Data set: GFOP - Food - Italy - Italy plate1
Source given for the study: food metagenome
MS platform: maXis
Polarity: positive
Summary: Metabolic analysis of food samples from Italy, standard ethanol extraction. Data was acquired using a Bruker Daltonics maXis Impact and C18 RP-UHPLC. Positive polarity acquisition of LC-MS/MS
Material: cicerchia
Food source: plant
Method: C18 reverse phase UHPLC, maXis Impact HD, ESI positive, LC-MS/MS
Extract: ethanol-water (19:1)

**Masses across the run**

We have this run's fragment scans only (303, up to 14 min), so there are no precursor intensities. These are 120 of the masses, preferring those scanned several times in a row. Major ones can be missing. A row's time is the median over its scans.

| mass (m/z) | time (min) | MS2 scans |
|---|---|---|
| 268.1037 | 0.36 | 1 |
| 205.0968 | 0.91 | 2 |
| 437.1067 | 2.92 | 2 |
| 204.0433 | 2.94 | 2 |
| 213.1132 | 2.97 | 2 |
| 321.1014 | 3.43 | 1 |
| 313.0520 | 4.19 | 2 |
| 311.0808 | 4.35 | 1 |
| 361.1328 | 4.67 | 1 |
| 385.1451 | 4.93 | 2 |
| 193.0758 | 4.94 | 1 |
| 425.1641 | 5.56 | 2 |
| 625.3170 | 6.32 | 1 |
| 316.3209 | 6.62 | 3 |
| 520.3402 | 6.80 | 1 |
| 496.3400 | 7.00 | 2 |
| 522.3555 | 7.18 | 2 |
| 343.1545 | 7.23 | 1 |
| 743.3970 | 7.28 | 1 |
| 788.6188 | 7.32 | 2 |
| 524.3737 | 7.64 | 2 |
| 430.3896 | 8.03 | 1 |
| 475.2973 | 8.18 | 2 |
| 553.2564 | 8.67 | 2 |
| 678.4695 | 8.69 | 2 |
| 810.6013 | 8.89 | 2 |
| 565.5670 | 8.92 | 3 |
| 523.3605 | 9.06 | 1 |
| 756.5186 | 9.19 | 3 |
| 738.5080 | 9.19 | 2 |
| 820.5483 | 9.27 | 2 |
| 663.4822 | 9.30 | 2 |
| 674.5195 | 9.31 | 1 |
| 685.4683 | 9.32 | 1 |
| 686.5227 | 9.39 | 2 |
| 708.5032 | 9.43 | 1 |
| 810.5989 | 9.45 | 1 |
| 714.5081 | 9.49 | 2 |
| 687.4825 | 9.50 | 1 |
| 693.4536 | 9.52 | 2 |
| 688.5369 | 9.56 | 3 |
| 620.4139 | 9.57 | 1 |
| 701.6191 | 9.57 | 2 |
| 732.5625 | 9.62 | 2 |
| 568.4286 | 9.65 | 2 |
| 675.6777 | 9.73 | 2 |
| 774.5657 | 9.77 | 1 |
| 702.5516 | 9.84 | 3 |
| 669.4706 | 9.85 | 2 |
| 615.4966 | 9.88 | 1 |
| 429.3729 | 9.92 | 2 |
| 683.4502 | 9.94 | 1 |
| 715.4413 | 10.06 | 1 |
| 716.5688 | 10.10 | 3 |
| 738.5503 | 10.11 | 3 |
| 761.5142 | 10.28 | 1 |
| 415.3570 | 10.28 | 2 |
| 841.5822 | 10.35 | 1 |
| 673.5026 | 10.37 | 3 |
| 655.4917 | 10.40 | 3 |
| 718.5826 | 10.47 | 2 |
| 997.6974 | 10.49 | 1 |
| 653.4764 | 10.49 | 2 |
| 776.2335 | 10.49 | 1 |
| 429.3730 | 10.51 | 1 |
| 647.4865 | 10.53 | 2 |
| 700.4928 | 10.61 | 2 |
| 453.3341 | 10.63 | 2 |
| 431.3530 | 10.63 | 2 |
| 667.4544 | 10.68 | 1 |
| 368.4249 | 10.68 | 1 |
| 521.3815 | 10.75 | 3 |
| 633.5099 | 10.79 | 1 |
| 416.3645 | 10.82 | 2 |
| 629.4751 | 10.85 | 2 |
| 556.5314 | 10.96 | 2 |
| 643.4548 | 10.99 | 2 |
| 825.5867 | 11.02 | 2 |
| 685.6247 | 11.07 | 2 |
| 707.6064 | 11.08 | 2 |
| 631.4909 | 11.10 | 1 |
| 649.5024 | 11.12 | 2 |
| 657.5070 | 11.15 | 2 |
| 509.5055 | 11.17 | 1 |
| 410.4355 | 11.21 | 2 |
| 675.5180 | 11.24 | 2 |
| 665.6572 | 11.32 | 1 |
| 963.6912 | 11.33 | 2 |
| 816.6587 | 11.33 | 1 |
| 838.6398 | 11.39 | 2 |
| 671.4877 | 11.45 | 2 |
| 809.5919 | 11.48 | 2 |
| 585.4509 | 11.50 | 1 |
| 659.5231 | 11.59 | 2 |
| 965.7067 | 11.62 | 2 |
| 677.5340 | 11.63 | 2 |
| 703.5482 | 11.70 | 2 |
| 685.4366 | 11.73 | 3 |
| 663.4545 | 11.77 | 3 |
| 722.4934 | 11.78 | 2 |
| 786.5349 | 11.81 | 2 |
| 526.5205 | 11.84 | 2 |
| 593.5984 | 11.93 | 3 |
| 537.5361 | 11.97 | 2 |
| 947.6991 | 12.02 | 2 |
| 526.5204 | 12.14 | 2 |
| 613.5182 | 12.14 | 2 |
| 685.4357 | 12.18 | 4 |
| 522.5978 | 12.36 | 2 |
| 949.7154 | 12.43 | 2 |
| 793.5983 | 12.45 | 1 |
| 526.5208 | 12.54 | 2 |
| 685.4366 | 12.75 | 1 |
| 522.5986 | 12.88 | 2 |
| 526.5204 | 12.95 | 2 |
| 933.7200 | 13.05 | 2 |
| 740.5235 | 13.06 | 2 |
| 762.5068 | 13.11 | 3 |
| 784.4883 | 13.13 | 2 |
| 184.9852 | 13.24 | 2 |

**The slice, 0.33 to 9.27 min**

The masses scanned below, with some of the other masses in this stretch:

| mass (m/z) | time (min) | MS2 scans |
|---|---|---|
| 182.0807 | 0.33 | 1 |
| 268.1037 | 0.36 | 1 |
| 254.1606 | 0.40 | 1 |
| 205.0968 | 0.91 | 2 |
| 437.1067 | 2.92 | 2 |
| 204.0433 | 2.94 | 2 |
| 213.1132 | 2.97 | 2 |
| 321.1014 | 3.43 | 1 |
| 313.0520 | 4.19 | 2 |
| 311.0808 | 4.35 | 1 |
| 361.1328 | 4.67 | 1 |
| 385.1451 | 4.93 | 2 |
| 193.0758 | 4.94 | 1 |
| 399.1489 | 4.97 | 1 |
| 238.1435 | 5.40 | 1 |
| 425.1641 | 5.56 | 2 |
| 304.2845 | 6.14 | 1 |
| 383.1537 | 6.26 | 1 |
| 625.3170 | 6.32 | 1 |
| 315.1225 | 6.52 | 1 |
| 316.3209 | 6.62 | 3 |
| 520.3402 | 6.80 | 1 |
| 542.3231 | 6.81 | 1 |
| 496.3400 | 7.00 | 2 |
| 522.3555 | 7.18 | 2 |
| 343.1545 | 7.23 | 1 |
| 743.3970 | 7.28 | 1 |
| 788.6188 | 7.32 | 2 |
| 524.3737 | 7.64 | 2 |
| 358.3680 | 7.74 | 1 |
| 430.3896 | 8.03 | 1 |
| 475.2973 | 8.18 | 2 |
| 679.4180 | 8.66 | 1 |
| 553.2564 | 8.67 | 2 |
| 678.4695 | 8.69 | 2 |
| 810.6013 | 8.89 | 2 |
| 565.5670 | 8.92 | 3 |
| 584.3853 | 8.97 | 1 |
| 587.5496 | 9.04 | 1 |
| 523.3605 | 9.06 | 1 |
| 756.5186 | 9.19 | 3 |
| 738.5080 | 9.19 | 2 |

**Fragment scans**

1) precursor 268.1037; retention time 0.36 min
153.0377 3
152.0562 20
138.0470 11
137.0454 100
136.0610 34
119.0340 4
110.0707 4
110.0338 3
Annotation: Tentatively Adenosine, Nc1ncnc2c1ncn2C1OC(CO)C(O)C1O (C10H13N5O4, [M+H]+). Estimated probability 0.64. Class: Purine nucleosides.
Annotated peaks:
  m/z 110.0707 C5H8N3+
  m/z 119.0340 C4H7O4+
  m/z 136.0610 C5H6N5+
  m/z 137.0454 C5H5N4O+
  m/z 152.0562 C5H6N5O+
Ranked candidates for C10H13N5O4 [M+H]+:
  Adenosine, Nc1ncnc2c1ncn2C1OC(CO)C(O)C1O, p=64%
  2'-Deoxyguanosine, N=c1nc(O)c2ncn(C3CC(O)C(CO)O3)c2[nH]1, p=3%
  none of these, p=33%

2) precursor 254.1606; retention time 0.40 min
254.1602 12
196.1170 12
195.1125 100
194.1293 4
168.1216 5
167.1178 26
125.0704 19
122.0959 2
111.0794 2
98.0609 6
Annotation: Tentatively Verpacamide A, NC(N)=NCCCC1NC(=O)C2CCCN2C1=O or a related isomer (C11H19N5O2, [M+H]+). Estimated probability 0.68. Class: Carboxylic acids and derivatives.
Annotated peaks:
  m/z 98.0609 C5H8NO+
  m/z 125.0704 C6H9N2O+
  m/z 167.1178 C9H15N2O+ (C2H5N3O lost)
  m/z 194.1293 C10H16N3O+ (CH4N2O lost)
  m/z 195.1125 C10H15N2O2+ (CH5N3 lost)
  m/z 254.1602 precursor

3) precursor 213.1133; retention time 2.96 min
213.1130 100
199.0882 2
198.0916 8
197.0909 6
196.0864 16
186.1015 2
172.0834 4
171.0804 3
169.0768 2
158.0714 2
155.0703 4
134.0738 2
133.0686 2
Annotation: Ion formula C12H13N4+; adduct and structure open. This scan alone may not settle the call.

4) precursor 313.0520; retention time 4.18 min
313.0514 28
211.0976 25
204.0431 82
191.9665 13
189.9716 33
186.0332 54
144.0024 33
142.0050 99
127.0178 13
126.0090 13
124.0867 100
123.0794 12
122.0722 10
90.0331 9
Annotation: Tentatively Cc1cc(C)nc(NS(=O)(=O)c2ccc(N)c(Cl)c2)n1 (C12H13ClN4O2S, [M+H]+). Estimated probability 0.65. Class: Benzene and substituted derivatives.
Annotated peaks:
  m/z 90.0331 C6H4N+
  m/z 123.0794 C8H11O+
  m/z 124.0867 C6H10N3+
  m/z 142.0050 C6H5ClNO+
  m/z 186.0332 C6H8N3O2S+
  m/z 189.9716 C6H5ClNO2S+
  m/z 211.0976 C12H11N4+
  m/z 313.0514 precursor
Ranked candidates for C12H13ClN4O2S [M+H]+:
  Cc1cc(C)nc(NS(=O)(=O)c2ccc(N)c(Cl)c2)n1, p=65%
  Cc1cc(C)nc(NS(=O)(=O)c2ccc(N)cc2Cl)n1, p=5%
  none of these, p=30%

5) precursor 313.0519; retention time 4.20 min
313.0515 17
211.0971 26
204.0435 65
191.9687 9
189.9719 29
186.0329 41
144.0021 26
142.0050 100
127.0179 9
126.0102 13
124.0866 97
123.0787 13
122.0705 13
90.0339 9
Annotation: Tentatively Cc1cc(C)nc(NS(=O)(=O)c2ccc(N)c(Cl)c2)n1 (C12H13ClN4O2S, [M+H]+). Estimated probability 0.65. Class: Benzene and substituted derivatives.
Annotated peaks:
  m/z 90.0339 C6H4N+
  m/z 122.0705 C6H8N3+
  m/z 123.0787 C6H9N3+•
  m/z 124.0866 C6H10N3+
  m/z 126.0102 C6H5ClN+
  m/z 142.0050 C6H5ClNO+
  m/z 186.0329 C6H8N3O2S+
  m/z 189.9719 C6H5ClNO2S+
  m/z 204.0435 C11H9ClN2+•
  m/z 211.0971 C12H11N4+
  m/z 313.0515 precursor
Ranked candidates for C12H13ClN4O2S [M+H]+:
  Cc1cc(C)nc(NS(=O)(=O)c2ccc(N)c(Cl)c2)n1, p=65%
  Cc1cc(C)nc(NS(=O)(=O)c2ccc(N)cc2Cl)n1, p=5%
  none of these, p=30%

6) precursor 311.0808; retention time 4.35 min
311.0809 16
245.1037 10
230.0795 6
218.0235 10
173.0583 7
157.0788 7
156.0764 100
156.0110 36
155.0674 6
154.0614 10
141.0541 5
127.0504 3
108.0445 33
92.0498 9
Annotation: [M+H]+ of C12H14N4O4S, probably Sulfadimethoxine, COc1cc(NS(=O)(=O)c2ccc(N)cc2)nc(OC)n1. Estimated probability 0.79. Class: Benzene and substituted derivatives.
Annotated peaks:
  m/z 92.0498 C6H6N+ (*c1ccc(N)cc1)
  m/z 108.0445 C6H6NO+
  m/z 141.0541 C7H9O3+
  m/z 154.0614 C6H8N3O2+ (*Nc1cc(OC)nc(OC)n1)
  m/z 156.0110 C6H6NO2S+ (*S(=O)(=O)c1ccc(N)cc1)
  m/z 156.0764 C6H10N3O2+ (*Nc1cc(OC)nc(OC)n1)
  m/z 218.0235 C6H8N3O4S+ (*S(=O)(=O)Nc1cc(OC)nc(OC)n1)
  m/z 245.1037 C12H13N4O2+ (H2O2S lost)
  m/z 311.0809 precursor
Ranked candidates for C12H14N4O4S [M+H]+:
  Sulfadimethoxine, COc1cc(NS(=O)(=O)c2ccc(N)cc2)nc(OC)n1, p=79%
  sulphamoprine, COc1cc(OC)nc(NS(=O)(=O)c2ccc(N)cc2)n1, p=9%
  Sulfadoxine, COc1ncnc(NS(=O)(=O)c2ccc(N)cc2)c1OC, p=5%
  none of these, p=7%

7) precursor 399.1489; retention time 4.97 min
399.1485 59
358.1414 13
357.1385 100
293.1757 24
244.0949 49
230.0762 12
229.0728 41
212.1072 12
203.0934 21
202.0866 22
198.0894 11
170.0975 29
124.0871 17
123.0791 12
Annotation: C20H23N4O3S+; most likely C20H22N4O3S as [M+H]+. No structure assigned. Estimated probability 0.80.
Annotated peaks:
  m/z 123.0791 C6H9N3+•
  m/z 124.0871 C6H10N3+
  m/z 202.0866 C12H12NO2+
  m/z 203.0934 C10H11N4O+
  m/z 244.0949 C12H12N4O2+•
  m/z 293.1757 C18H21N4+
  m/z 357.1385 C18H21N4O2S+ (C2H2O lost)
  m/z 399.1485 precursor
Ranked candidates for C20H22N4O3S [M+H]+:
  CC(=O)c1cc(C)n(-c2ccc(S(=O)(=O)Nc3nc(C)cc(C)n3)cc2)c1C (in silico), p=17%
  none of these, p=83%

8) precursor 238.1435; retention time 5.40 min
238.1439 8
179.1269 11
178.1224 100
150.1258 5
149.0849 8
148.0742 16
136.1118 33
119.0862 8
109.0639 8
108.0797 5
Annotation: C13H20NO3+; most likely C13H19NO3 as [M+H]+. No structure assigned. Estimated probability 0.89.
Annotated peaks:
  m/z 108.0797 C7H10N+
  m/z 109.0639 C7H9O+
  m/z 119.0862 C9H11+
  m/z 136.1118 C9H14N+
  m/z 178.1224 C11H16NO+ (C2H4O2 lost)
  m/z 238.1439 precursor

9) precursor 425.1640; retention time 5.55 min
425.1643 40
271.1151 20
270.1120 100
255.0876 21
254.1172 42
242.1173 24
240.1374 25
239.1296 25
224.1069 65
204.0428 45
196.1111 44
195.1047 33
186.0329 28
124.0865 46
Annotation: Small ions: 124.0865 C6H10N3+. Candidate ion formulas, none certain: C22H25N4O3S+ 0.25.

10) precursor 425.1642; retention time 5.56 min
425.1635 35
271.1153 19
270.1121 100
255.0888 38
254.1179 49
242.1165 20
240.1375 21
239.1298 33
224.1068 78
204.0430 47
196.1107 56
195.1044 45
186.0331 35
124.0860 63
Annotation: Small ions: 124.0860 C6H10N3+. Candidate ion formulas, none certain: C22H25N4O3S+ 0.18.

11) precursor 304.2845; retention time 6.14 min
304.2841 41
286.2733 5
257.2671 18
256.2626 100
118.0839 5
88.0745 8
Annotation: Tentatively N,N-bis(2-hydroxyethyl)tridecan-1-amine oxide, CCCCCCCCCCCCC[N+]([O-])(CCO)CCO or a related isomer (C17H37NO3, [M+H]+). Estimated probability 0.68. Class: Organonitrogen compounds.
Annotated peaks:
  m/z 256.2626 C16H34NO+ (CH4O2 lost)
  m/z 286.2733 C17H36NO2+ (H2O lost)
  m/z 304.2841 precursor

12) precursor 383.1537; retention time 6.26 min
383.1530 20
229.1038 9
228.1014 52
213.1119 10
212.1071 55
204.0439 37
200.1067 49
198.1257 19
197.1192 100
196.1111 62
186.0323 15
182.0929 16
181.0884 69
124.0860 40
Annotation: Best ion formula, uncertain: C20H23N4O2S+. Estimated probability 0.78. Class: Benzene and substituted derivatives.
Annotated peaks:
  m/z 124.0860 C6H10N3+
  m/z 186.0323 C6H8N3O2S+
  m/z 197.1192 C14H15N+•
  m/z 200.1067 C13H14NO+
  m/z 212.1071 C14H14NO+
  m/z 228.1014 C14H14NO2+
  m/z 383.1530 precursor

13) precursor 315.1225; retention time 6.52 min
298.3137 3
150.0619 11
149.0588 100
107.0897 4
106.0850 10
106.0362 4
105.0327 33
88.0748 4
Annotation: [M+H]+ of C18H18O5, probably Diethylene glycol dibenzoate, O=C(OCCOCCOC(=O)c1ccccc1)c1ccccc1. Estimated probability 0.83.
Annotated peaks:
  m/z 105.0327 C7H5O+ benzoyl
  m/z 149.0588 C9H9O2+ (*CCOC(=O)c1ccccc1)
Ranked candidates for C18H18O5 [M+H]+:
  Diethylene glycol dibenzoate, O=C(OCCOCCOC(=O)c1ccccc1)c1ccccc1, p=83%
  none of these, p=17%

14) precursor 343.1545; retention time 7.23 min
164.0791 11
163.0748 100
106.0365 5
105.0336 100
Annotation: Tentatively Di(propylene glycol) dibenzoate, CC(COCC(C)OC(=O)c1ccccc1)OC(=O)c1ccccc1 (C20H22O5, [M+H]+). Estimated probability 0.61. Class: Benzene and substituted derivatives.
Annotated peaks:
  m/z 105.0336 C7H5O+
  m/z 163.0748 C10H11O2+
Ranked candidates for C20H22O5 [M+H]+:
  Di(propylene glycol) dibenzoate, CC(COCC(C)OC(=O)c1ccccc1)OC(=O)c1ccccc1, p=61%
  2-(2-benzoyloxypropoxy)propyl benzoate, CC(COC(=O)c1ccccc1)OCC(C)OC(=O)c1ccccc1, p=11%
  3-(3-benzoyloxypropoxy)propyl benzoate, O=C(OCCCOCCCOC(=O)c1ccccc1)c1ccccc1, p=10%
  2-(1-benzoyloxypropan-2-yloxy)propyl benzoate, CC(COC(=O)c1ccccc1)OC(C)COC(=O)c1ccccc1, p=9%
  none of these, p=9%

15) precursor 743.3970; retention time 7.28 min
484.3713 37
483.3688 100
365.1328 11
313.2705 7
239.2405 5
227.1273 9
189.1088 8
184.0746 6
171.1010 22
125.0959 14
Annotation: Tentatively the lipid PI 25:1;O2 (C34H63O15P, [M+H]+). Estimated probability 0.67.
Annotated peaks:
  m/z 125.0959 C8H13O+
  m/z 171.1010 C9H15O3+
  m/z 227.1273 C12H19O4+
  m/z 483.3688 C28H51O6+

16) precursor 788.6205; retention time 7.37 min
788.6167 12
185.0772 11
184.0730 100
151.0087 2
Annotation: C44H87NO8P+; most likely C44H86NO8P as [M+H]+. No structure assigned. Estimated probability 0.83. Class: Glycerophospholipids. This scan alone may not settle the call.
Annotated peaks:
  m/z 184.0730 C5H15NO4P+
  m/z 788.6167 precursor

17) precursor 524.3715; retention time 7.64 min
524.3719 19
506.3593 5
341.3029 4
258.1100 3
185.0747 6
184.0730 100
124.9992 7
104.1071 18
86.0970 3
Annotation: [M+H]+ of LPC 18:0, C26H54NO7P (rule-based lipid annotation).
Annotated peaks:
  m/z 104.1071 C5H14NO+
  m/z 124.9992 C2H6O4P+
  m/z 184.0730 C5H15NO4P+
  m/z 506.3593 C26H53NO6P+ (H2O lost)
  m/z 524.3719 precursor

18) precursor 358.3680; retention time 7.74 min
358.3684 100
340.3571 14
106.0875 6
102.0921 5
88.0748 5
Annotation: Ion formula C22H48NO2+; adduct and structure open. Estimated probability 1.00.
Annotated peaks:
  m/z 340.3571 C22H46NO+ (H2O lost)
  m/z 358.3684 precursor

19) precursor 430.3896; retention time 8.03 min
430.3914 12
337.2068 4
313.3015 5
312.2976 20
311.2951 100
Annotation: Tentatively bis(2-hydroxyethyl)-methyl-(2-octadecanoyloxyethyl)azanium, CCCCCCCCCCCCCCCCCC(=O)OCC[N+](C)(CCO)CCO or a related isomer (C25H52NO4, [M]+). Estimated probability 0.62.
Annotated peaks:
  m/z 311.2951 C20H39O2+
  m/z 430.3914 precursor

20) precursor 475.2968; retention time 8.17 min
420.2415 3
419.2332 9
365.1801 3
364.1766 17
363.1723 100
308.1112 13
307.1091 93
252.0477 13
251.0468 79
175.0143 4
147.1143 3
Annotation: C28H44O4P+; most likely C28H43O4P as [M+H]+. No structure assigned. Estimated probability 0.90. Class: Organic phosphoric acids and derivatives.
Annotated peaks:
  m/z 251.0468 C12H12O4P+
  m/z 307.1091 C16H20O4P+
  m/z 363.1723 C20H28O4P+
  m/z 419.2332 C24H36O4P+ (C4H8 lost)

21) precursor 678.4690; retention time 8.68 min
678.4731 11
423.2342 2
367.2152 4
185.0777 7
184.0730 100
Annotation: Best ion formula, uncertain: C35H69NO9P+. Estimated probability 0.64. Class: Glycerophospholipids.
Annotated peaks:
  m/z 184.0730 C5H15NO4P+
  m/z 678.4731 precursor

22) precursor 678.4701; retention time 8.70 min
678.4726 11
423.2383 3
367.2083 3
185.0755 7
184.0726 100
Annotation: C35H69NO9P+; most likely C35H68NO9P as [M+H]+. No structure assigned. Estimated probability 0.75. Class: Glycerophospholipids.
Annotated peaks:
  m/z 184.0726 C5H15NO4P+
  m/z 678.4726 precursor

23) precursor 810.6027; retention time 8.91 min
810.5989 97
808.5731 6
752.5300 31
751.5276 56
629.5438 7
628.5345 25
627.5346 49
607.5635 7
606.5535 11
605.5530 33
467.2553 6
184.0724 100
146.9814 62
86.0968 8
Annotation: Ion formula C44H86NNaO8P+; adduct and structure open. Estimated probability 0.95. Class: Glycerophospholipids.
Annotated peaks:
  m/z 86.0968 C5H12N+
  m/z 146.9814 C2H5NaO4P+
  m/z 467.2553 C23H41NaO6P+
  m/z 751.5276 C41H77NaO8P+ (C3H9N lost)
  m/z 810.5989 precursor

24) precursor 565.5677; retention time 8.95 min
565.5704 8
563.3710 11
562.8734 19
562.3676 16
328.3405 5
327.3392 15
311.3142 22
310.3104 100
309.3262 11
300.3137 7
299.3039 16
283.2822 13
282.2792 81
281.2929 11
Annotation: Best ion formula, uncertain: C36H73N2O2+. This scan alone may not settle the call. Estimated probability 0.71.
Annotated peaks:
  m/z 282.2792 C18H36NO+
  m/z 299.3039 C18H39N2O+
  m/z 309.3262 C20H41N2+
  m/z 310.3104 C20H40NO+
  m/z 565.5704 precursor
Ranked candidates for C36H72N2O2 [M+H]+:
  N-[2-(hexadecanoylamino)ethyl]octadecanamide, CCCCCCCCCCCCCCCCCC(=O)NCCNC(=O)CCCCCCCCCCCCCCC, p=10%
  N-[4-(hexadecanoylamino)butyl]hexadecanamide, CCCCCCCCCCCCCCCC(=O)NCCCCNC(=O)CCCCCCCCCCCCCCC, p=7%
  none of these, p=83%

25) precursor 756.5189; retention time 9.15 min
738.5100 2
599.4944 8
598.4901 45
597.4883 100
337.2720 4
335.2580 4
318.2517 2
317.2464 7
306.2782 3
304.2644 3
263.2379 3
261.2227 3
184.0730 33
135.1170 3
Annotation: Tentatively the lipid PE 36:4;O (C41H74NO9P, [M+H]+). Estimated probability 0.61.
Annotated peaks:
  m/z 184.0730 C5H15NO4P+
  m/z 317.2464 C21H33O2+
  m/z 335.2580 C21H35O3+

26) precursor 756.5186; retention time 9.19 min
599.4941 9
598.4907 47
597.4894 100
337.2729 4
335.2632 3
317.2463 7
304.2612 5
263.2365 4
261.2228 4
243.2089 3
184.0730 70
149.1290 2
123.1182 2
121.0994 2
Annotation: Tentatively the lipid PE 36:4;O (C41H74NO9P, [M+H]+). Estimated probability 0.61.
Annotated peaks:
  m/z 184.0730 C5H15NO4P+
  m/z 263.2365 C18H31O+
  m/z 317.2463 C21H33O2+
  m/z 597.4894 C39H65O4+

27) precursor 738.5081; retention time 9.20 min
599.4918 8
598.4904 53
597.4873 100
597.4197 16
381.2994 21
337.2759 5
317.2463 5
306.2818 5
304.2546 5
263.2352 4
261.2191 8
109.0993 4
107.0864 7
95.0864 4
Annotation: Lipid: PE 36:5 (C41H72NO8P, [M+H]+).
Annotated peaks:
  m/z 95.0864 C7H11+
  m/z 263.2352 C18H31O+
  m/z 317.2463 C21H33O2+
  m/z 381.2994 C23H41O4+
  m/z 597.4873 C39H65O4+

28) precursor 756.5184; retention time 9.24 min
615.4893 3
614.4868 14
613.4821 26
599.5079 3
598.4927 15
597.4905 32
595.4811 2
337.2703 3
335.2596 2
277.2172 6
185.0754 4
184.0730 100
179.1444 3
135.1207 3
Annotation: Best ion formula, uncertain: C41H75NO9P+. Estimated probability 0.65.
Annotated peaks:
  m/z 184.0730 C5H15NO4P+
  m/z 277.2172 C18H29O2+
  m/z 597.4905 C39H65O4+
  m/z 614.4868 C35H69NO5P+

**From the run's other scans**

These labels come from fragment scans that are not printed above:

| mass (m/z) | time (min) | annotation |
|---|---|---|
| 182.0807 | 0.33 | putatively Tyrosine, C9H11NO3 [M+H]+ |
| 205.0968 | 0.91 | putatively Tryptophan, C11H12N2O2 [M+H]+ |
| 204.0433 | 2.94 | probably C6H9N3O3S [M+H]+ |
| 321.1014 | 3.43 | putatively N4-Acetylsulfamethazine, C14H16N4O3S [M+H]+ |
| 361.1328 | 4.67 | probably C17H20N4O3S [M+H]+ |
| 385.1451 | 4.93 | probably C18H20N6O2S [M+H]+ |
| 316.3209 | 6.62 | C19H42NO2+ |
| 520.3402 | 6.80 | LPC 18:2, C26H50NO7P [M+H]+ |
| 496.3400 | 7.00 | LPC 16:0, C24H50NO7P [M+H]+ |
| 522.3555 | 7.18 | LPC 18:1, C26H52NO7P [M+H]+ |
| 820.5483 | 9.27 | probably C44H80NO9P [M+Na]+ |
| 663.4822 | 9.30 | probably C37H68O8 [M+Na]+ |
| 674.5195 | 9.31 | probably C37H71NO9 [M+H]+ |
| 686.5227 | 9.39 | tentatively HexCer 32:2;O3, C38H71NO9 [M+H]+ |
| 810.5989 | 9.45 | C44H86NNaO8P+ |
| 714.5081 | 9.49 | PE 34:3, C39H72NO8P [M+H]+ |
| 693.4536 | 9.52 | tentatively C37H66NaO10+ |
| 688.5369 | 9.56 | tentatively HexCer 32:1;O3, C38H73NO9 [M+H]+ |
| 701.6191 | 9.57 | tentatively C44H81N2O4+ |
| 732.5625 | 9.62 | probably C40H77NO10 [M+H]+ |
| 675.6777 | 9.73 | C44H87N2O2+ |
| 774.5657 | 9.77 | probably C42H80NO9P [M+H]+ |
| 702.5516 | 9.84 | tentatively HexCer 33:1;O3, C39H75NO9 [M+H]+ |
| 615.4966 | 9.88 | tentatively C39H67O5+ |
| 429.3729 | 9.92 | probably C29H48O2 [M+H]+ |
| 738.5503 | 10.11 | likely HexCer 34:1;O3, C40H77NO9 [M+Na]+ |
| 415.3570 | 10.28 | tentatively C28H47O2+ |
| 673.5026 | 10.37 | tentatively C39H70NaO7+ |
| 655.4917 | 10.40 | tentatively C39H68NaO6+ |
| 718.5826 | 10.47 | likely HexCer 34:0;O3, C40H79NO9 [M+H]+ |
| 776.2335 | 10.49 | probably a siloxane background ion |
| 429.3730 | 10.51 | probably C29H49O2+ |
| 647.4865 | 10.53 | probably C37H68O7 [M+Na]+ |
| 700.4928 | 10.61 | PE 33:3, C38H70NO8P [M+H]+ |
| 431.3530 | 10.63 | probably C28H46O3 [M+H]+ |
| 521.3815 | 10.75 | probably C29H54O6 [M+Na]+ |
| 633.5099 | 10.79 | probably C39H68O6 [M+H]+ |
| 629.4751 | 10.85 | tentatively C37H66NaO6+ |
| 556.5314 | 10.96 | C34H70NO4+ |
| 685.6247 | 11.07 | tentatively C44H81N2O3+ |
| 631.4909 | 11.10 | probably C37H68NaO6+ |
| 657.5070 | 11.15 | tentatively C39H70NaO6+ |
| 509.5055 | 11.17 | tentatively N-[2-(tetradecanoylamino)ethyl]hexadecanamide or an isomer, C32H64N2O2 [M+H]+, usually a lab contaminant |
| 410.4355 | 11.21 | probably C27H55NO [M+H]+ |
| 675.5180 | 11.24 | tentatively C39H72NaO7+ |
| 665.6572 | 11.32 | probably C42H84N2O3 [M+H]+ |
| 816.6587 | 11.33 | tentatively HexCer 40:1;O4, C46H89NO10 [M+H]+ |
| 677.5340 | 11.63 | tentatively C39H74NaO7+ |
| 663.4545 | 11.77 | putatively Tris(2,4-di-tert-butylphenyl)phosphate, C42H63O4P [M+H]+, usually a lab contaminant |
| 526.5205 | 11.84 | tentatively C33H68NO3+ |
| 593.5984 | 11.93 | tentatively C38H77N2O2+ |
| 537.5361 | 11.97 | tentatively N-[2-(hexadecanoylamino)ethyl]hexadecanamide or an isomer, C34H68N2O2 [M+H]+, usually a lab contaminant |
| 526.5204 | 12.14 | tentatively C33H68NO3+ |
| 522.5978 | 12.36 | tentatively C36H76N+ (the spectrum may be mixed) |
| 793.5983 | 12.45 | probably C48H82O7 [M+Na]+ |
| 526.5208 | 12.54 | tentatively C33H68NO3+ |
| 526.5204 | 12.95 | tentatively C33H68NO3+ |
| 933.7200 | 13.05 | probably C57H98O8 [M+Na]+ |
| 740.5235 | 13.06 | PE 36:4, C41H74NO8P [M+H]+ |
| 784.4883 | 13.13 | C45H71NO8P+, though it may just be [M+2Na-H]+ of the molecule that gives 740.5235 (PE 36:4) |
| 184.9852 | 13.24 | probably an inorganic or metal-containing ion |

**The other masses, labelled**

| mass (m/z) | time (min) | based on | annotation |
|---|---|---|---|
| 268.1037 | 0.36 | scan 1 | tentatively Adenosine, C10H13N5O4 [M+H]+ |
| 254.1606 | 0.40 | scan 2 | tentatively Verpacamide A or an isomer, C11H19N5O2 [M+H]+ |
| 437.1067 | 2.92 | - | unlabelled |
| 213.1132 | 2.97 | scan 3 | probably C12H13N4+ |
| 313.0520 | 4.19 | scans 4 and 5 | tentatively Cc1cc(C)nc(NS(=O)(=O)c2ccc(N)c(Cl)c2)n1, C12H13ClN4O2S [M+H]+, often an added standard |
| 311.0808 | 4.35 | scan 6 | likely Sulfadimethoxine, C12H14N4O4S [M+H]+, often an added standard |
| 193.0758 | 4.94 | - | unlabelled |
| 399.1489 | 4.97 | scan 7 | probably C20H22N4O3S [M+H]+ |
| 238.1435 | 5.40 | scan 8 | probably C13H19NO3 [M+H]+ |
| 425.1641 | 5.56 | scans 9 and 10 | unlabelled |
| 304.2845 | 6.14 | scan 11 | tentatively N,N-bis(2-hydroxyethyl)tridecan-1-amine oxide or an isomer, C17H37NO3 [M+H]+, usually a lab contaminant |
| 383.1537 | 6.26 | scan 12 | tentatively C20H23N4O2S+ |
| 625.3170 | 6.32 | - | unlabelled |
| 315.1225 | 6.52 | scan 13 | likely Diethylene glycol dibenzoate, C18H18O5 [M+H]+, usually a lab contaminant |
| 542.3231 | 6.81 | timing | probably [M+Na]+ of the molecule that gives 520.3402 (LPC 18:2) |
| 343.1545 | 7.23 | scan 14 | tentatively Di(propylene glycol) dibenzoate, C20H22O5 [M+H]+, usually a lab contaminant |
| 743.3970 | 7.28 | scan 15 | tentatively PI 25:1;O2, C34H63O15P [M+H]+ |
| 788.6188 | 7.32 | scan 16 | probably C44H86NO8P [M+H]+ |
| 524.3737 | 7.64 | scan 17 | LPC 18:0, C26H54NO7P [M+H]+ |
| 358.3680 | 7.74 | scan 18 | C22H48NO2+ |
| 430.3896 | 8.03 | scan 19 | tentatively bis(2-hydroxyethyl)-methyl-(2-octadecanoyloxyethyl)azanium or an isomer, C25H52NO4 [M]+, usually a lab contaminant |
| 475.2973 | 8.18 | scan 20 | probably C28H43O4P [M+H]+ |
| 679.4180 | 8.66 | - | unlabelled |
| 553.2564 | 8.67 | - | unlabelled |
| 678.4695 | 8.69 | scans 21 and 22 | probably C35H68NO9P [M+H]+ |
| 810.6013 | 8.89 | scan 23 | C44H86NNaO8P+ |
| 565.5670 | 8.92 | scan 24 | tentatively C36H73N2O2+ |
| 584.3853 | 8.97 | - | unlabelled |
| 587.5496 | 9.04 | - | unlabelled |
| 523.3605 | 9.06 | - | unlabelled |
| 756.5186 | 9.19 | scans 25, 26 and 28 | tentatively PE 36:4;O, C41H74NO9P [M+H]+ |
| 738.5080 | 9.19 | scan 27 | PE 36:5, C41H72NO8P [M+H]+ |
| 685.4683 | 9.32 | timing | probably [M+2Na-H]+ of the molecule that gives 663.4822 (C37H68O8) |
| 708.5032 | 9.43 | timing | probably [M+Na]+ of the molecule that gives 686.5227 (tentatively HexCer 32:2;O3) |
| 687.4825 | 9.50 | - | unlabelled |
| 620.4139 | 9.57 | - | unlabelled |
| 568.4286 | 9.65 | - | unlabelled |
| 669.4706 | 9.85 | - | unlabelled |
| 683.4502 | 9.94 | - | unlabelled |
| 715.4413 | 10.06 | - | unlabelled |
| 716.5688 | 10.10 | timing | probably [M+H]+ of the molecule that gives 738.5503 (likely HexCer 34:1;O3) |
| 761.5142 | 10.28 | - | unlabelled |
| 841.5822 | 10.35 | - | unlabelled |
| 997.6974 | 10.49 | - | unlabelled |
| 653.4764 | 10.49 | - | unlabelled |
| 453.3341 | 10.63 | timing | probably [M+Na]+ of the molecule that gives 431.3530 (C28H46O3) |
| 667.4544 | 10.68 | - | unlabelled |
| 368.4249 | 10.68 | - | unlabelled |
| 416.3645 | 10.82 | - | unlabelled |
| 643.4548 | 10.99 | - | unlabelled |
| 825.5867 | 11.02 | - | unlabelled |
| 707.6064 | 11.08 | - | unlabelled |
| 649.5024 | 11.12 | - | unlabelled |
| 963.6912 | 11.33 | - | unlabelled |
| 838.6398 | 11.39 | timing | probably [M+Na]+ of the molecule that gives 816.6587 (tentatively HexCer 40:1;O4) |
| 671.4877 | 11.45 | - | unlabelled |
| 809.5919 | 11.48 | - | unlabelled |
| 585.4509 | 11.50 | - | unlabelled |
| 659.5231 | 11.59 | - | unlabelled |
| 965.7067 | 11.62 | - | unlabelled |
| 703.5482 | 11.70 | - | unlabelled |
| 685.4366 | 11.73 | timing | probably [M+Na]+ of the molecule that gives 663.4545 (putatively Tris(2,4-di-tert-butylphenyl)phosphate), usually a lab contaminant |
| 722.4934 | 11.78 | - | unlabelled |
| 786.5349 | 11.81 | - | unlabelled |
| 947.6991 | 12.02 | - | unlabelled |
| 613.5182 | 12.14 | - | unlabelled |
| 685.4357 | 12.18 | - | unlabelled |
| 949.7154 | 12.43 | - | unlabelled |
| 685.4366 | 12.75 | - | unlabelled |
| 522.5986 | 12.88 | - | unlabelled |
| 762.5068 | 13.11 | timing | probably [M+Na]+ of the molecule that gives 740.5235 (PE 36:4) |

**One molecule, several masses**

- At 6.80 min, 2 masses probably come from one molecule, LPC 18:2 (C26H50NO7P): 520.3402 [M+H]+ and 542.3231 [M+Na]+.
- At 9.30 min, 2 masses probably come from one molecule, C37H68O8: 663.4822 [M+Na]+ and 685.4683 [M+2Na-H]+.
- At 9.39 min, 2 masses probably come from one molecule, tentatively HexCer 32:2;O3 (C38H71NO9): 686.5227 [M+H]+ and 708.5032 [M+Na]+.
- At 10.11 min, 2 masses probably come from one molecule, likely HexCer 34:1;O3 (C40H77NO9): 738.5503 [M+Na]+ and 716.5688 [M+H]+.
- At 10.63 min, 2 masses probably come from one molecule, C28H46O3: 431.3530 [M+H]+ and 453.3341 [M+Na]+.
- At 11.33 min, 2 masses probably come from one molecule, tentatively HexCer 40:1;O4 (C46H89NO10): 816.6587 [M+H]+ and 838.6398 [M+Na]+.
- At 11.77 min, 2 masses probably come from one molecule, putatively Tris(2,4-di-tert-butylphenyl)phosphate (C42H63O4P), usually a lab contaminant: 663.4545 [M+H]+ and 685.4366 [M+Na]+.
- At 13.06 min, 2 masses probably come from one molecule, PE 36:4 (C41H74NO8P): 740.5235 [M+H]+ and 762.5068 [M+Na]+.